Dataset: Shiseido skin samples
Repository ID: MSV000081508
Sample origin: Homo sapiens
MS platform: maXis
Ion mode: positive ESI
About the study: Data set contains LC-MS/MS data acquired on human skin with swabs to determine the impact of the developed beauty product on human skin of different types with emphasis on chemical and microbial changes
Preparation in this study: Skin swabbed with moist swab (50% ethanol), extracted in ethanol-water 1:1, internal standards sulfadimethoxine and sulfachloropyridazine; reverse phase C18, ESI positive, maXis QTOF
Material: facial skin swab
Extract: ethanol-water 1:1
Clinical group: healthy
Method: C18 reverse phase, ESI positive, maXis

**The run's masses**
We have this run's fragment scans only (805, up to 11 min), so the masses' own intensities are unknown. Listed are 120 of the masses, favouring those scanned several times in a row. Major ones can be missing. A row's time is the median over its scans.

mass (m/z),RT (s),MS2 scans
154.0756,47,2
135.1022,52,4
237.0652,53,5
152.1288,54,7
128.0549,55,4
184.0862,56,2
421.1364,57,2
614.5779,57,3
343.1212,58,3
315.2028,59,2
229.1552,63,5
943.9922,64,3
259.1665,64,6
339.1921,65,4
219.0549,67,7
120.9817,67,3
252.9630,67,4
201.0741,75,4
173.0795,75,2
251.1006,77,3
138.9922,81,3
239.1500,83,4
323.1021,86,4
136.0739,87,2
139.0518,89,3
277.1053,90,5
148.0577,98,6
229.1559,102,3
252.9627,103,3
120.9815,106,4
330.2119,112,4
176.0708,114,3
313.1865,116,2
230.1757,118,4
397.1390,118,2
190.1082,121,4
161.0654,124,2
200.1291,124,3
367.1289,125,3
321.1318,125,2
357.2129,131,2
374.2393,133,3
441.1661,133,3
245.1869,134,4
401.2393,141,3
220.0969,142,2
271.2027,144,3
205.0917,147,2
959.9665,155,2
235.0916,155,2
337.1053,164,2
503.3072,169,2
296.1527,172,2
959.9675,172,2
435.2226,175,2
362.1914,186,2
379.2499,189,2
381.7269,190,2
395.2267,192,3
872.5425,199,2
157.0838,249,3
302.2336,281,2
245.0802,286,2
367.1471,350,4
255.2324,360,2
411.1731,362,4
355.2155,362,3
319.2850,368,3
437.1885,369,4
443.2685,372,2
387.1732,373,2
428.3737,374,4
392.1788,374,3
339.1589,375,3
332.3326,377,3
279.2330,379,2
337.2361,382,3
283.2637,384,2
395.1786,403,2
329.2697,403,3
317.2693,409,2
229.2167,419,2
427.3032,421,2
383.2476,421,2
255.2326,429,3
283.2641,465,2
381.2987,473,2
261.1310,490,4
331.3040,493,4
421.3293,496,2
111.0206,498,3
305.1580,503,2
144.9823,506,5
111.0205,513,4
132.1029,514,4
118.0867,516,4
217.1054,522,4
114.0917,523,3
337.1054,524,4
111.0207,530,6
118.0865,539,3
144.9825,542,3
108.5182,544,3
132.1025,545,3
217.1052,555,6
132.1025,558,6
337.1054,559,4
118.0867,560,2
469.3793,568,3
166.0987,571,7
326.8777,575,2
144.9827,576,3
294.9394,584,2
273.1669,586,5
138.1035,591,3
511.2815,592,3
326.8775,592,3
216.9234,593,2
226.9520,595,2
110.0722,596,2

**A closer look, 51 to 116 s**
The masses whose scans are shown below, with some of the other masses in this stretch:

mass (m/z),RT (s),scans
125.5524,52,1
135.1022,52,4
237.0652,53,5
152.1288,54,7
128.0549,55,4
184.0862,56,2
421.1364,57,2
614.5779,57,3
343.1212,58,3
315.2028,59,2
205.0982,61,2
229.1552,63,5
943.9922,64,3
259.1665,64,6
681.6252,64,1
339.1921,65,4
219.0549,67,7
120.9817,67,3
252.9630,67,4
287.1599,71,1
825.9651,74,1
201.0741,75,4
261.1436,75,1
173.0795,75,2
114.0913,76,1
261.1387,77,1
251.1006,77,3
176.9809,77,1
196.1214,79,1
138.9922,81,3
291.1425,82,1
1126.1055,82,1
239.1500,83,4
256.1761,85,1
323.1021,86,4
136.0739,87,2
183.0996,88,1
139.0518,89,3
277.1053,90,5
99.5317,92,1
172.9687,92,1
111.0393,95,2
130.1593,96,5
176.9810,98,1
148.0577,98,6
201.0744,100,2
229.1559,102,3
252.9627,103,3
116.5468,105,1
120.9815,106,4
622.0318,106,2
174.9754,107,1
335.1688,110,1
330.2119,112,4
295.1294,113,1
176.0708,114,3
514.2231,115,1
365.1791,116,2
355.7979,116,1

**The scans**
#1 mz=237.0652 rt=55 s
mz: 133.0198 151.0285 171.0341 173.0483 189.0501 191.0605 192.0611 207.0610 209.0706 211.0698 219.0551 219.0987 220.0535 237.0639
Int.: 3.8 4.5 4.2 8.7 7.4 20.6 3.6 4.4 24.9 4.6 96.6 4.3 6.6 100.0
Ion C14H9N2O2+, likely [M+H]+ of C14H8N2O2; structure open. A better scan would help confirm this. Estimated probability 0.83.
Candidates for C14H8N2O2 [M+H]+, with the chance of each:
  O=c1[nH]c2cc3c4c(cccc4c2[nH]c1=O)C=C3, p=0.22
  O=c1ccc2nc(O)cc3c4ccccc4n1c23, p=0.09
  O=c1cccc(C#CC#Cc2cccc(=O)[nH]2)[nH]1, p=0.07
  something else, p=0.62

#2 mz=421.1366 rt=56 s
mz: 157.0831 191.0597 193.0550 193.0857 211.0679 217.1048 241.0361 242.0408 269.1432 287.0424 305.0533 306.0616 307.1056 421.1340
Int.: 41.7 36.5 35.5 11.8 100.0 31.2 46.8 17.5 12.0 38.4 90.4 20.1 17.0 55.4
Ranked ion formulas (unconfirmed): C18H21N4O8+, score 0.10.

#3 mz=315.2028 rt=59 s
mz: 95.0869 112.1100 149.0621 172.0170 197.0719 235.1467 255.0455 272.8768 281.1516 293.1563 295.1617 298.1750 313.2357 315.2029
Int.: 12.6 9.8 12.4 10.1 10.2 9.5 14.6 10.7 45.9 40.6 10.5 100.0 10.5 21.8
Precursor loses NH3 to 298.1750. By mass alone: 95.0869 C7H11+.

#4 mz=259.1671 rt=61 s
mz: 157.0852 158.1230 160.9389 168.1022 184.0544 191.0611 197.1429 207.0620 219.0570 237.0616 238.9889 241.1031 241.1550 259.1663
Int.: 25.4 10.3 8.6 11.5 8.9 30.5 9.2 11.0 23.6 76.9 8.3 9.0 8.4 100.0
Precursor loses H2O to 241.1550, C3H9NO2 to 168.1022.

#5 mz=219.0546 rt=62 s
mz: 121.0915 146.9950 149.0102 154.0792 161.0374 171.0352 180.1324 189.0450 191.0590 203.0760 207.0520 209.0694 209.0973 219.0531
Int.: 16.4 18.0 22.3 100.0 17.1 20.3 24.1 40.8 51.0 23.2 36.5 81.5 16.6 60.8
Tentative composition C14H7N2O+. This ion alone may not settle the call. Some main peaks are unassigned, so the spectrum may be mixed.

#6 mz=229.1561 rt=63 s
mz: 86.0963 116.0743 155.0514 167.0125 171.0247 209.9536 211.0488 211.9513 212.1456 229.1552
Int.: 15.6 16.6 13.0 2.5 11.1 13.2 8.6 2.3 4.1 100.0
Composition C11H21N2O3+; not identified further. A better scan would help confirm this.

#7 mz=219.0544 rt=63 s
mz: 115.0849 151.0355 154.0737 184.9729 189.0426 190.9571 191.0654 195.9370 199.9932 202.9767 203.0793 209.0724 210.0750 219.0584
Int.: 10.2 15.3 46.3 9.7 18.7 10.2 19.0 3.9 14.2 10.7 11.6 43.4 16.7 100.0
Precursor loses CH2O to 189.0426. By mass alone: 115.0849 C5H11N2O+.

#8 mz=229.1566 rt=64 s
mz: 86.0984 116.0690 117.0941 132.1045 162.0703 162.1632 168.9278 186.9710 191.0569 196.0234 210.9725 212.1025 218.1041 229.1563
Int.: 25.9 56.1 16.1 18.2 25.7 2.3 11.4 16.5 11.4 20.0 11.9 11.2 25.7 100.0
Composition C11H21N2O3+; not identified further. A better scan would help confirm this.

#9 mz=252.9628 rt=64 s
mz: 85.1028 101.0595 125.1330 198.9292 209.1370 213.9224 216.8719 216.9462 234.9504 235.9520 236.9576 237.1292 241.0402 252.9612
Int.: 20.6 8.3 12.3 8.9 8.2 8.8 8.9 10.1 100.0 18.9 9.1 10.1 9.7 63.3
Likely inorganic or metal-containing ion. Estimated probability 0.80.

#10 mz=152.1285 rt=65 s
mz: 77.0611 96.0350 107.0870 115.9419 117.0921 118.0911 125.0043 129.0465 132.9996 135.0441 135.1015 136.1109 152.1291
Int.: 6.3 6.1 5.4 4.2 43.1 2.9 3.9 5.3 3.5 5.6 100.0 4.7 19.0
Ion C6H18NO3+, likely [M+NH4]+ of C6H14O3; structure open. A better scan would help confirm this. Estimated probability 0.91.

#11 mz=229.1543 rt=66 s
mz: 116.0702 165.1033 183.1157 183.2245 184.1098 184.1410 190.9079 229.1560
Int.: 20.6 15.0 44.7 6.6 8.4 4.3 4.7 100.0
Composition C11H21N2O3+; not identified further. A better scan would help confirm this.

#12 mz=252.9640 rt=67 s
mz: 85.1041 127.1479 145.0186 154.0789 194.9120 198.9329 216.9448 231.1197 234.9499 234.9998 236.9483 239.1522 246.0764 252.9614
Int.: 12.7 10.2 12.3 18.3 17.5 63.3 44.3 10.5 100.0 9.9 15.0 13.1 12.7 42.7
Likely inorganic or metal-containing ion. A better scan would help confirm this. Estimated probability 0.78.

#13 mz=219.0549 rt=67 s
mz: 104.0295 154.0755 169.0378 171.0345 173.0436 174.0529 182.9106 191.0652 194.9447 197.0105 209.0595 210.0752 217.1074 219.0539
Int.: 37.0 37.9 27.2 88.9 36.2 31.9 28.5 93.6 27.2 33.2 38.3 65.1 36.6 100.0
Tentative composition C14H7N2O+. This ion alone may not settle the call. Some main peaks are unassigned, so the spectrum may be mixed.

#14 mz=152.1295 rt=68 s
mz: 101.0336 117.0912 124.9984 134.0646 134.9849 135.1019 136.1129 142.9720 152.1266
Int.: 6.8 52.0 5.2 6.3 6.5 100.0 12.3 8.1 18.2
Ion C6H18NO3+, likely [M+NH4]+ of C6H14O3; structure open. Estimated probability 0.78. Class: Organooxygen compounds.
Candidates for C6H14O3 [M+NH4]+, with the chance of each:
  1,1'-oxydi-2-propanol, CC(O)COCC(C)O, p=0.17
  poly(propylene glycol) macromolecule, CC(O)COC(C)CO, p=0.12
  3-(3-hydroxypropoxy)propan-1-ol, OCCCOCCCO, p=0.07
  something else, p=0.64

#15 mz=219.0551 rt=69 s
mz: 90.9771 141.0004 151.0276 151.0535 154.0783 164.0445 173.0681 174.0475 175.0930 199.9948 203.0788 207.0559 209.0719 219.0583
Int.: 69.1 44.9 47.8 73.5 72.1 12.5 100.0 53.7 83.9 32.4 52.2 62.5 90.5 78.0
Probably not a sample metabolite as such: calcium adduct ion, CaC7H15O5+. A better scan would help confirm this. Estimated probability 0.90.

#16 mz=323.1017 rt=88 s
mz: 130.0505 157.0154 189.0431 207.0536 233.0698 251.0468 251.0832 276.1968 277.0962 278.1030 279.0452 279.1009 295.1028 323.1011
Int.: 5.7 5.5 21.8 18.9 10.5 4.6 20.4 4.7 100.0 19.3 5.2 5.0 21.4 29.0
Tentative composition C18H15N2O4+. A better scan would help confirm this. Estimated probability 0.72.

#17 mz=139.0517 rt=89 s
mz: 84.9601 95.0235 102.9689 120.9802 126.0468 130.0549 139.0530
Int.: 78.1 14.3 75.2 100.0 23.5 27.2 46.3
Likely inorganic or metal-containing ion. Estimated probability 0.80.

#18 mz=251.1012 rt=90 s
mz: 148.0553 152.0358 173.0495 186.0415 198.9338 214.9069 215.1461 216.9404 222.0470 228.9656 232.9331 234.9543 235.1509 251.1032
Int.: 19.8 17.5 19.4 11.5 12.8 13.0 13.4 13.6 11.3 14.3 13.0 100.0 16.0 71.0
Tentative composition C10H16N2NaO4+. This ion alone may not settle the call. Some main peaks are unassigned, so the spectrum may be mixed.

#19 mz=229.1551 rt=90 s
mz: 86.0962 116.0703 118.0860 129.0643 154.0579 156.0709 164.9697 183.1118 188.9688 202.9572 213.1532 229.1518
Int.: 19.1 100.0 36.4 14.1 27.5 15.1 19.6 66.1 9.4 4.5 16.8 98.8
Ranked ion formulas (unconfirmed): C11H21N2O3+, score 0.50. Precursor loses C2H6O to 183.1118. By mass alone: 118.0860 C5H12NO2+, 116.0703 C5H10NO2+, 86.0962 C5H12N+.

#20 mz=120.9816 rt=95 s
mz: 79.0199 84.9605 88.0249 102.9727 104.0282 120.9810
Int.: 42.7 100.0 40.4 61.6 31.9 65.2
Likely inorganic or metal-containing ion. A better scan would help confirm this. Estimated probability 0.77.

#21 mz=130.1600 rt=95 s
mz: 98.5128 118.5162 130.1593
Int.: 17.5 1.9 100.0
Tentative composition C8H20N+. A better scan would help confirm this.

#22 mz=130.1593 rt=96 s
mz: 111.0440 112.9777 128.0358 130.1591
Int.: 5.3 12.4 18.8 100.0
Tentative composition C8H20N+.

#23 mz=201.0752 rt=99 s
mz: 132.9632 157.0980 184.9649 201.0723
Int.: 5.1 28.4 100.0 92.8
Likely inorganic or metal-containing ion. A better scan would help confirm this. Estimated probability 0.78.

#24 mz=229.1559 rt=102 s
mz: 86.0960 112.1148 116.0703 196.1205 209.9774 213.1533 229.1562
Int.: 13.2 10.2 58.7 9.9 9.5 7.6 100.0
Ion C11H21N2O3+, likely [M+H]+ of C11H20N2O3; structure open. A better scan would help confirm this. Estimated probability 0.92.

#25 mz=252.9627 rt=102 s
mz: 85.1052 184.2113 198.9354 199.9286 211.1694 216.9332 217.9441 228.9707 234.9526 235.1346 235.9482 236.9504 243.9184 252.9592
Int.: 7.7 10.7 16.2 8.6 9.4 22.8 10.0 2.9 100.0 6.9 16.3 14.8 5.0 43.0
Likely inorganic or metal-containing ion. Estimated probability 0.80.

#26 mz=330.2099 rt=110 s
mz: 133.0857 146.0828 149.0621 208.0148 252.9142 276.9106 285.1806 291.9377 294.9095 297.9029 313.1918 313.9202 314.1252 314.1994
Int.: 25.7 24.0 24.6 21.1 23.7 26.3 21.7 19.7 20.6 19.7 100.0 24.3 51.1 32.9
Tentative composition C20H28NO3+. A better scan would help confirm this. Some main peaks are unassigned, so the spectrum may be mixed.

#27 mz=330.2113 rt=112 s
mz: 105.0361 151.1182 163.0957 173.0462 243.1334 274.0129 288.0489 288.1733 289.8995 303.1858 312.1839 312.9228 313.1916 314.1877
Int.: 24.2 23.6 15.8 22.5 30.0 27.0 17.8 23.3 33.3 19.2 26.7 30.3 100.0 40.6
Tentative composition C13H32NO8+. This ion alone may not settle the call. Some main peaks are unassigned, so the spectrum may be mixed.

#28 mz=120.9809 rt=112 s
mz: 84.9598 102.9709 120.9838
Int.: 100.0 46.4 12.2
Likely inorganic or metal-containing ion. A better scan would help confirm this. Estimated probability 0.77.

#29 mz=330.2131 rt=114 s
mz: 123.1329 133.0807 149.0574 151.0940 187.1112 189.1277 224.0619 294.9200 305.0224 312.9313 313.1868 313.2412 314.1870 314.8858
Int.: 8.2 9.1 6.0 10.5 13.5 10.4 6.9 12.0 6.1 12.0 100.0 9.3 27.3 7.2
Tentative composition C13H32NO8+. This ion alone may not settle the call. Estimated probability 0.62.

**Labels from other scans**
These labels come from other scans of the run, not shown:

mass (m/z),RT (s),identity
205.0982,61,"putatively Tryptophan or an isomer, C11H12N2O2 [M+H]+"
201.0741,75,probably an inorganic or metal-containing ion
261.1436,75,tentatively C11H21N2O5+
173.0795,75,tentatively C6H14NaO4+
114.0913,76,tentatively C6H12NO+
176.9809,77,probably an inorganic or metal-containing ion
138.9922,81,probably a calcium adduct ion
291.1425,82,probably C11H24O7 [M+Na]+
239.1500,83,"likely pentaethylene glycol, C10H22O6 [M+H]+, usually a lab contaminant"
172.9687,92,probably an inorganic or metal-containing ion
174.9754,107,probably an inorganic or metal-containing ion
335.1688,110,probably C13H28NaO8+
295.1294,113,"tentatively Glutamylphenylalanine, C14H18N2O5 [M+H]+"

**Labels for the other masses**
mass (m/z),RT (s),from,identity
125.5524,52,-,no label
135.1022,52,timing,probably [M+H]+ of the molecule that gives 152.1288 (C6H14O3)
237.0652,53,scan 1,probably C14H8N2O2 [M+H]+
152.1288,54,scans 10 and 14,probably C6H14O3 [M+NH4]+
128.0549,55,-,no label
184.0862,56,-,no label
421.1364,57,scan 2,no label
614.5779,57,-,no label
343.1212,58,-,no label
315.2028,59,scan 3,no label
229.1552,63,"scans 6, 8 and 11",probably C11H21N2O3+
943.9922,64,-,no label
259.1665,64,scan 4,no label
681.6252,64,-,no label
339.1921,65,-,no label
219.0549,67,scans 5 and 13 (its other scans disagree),tentatively C14H7N2O+ (the spectrum may be mixed)
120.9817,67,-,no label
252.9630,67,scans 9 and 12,probably an inorganic or metal-containing ion
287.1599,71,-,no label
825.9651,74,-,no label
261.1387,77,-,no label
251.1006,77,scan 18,tentatively C10H16N2NaO4+ (the spectrum may be mixed)
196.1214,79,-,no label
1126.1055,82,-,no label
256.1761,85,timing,"probably [M+NH4]+ of the molecule that gives 239.1500 (likely pentaethylene glycol), usually a lab contaminant"
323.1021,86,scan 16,tentatively C18H15N2O4+
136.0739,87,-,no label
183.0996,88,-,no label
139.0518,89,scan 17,probably an inorganic or metal-containing ion
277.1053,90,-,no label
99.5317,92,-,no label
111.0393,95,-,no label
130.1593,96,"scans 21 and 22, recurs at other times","tentatively C8H20N+ (perhaps background, or a peak's tail)"
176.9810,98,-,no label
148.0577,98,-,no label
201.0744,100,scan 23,probably an inorganic or metal-containing ion
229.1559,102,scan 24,probably C11H20N2O3 [M+H]+
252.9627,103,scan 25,probably an inorganic or metal-containing ion
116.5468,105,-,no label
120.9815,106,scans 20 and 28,probably an inorganic or metal-containing ion
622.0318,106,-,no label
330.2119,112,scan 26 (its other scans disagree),tentatively C20H28NO3+ (the spectrum may be mixed)
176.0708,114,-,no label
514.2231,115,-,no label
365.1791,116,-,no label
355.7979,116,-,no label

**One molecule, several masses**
- At 54 s, 2 masses probably come from one molecule, C6H14O3: 152.1288 [M+NH4]+ and 135.1022 [M+H]+.
- At 83 s, 2 masses probably come from one molecule, likely pentaethylene glycol (C10H22O6), usually a lab contaminant: 239.1500 [M+H]+ and 256.1761 [M+NH4]+.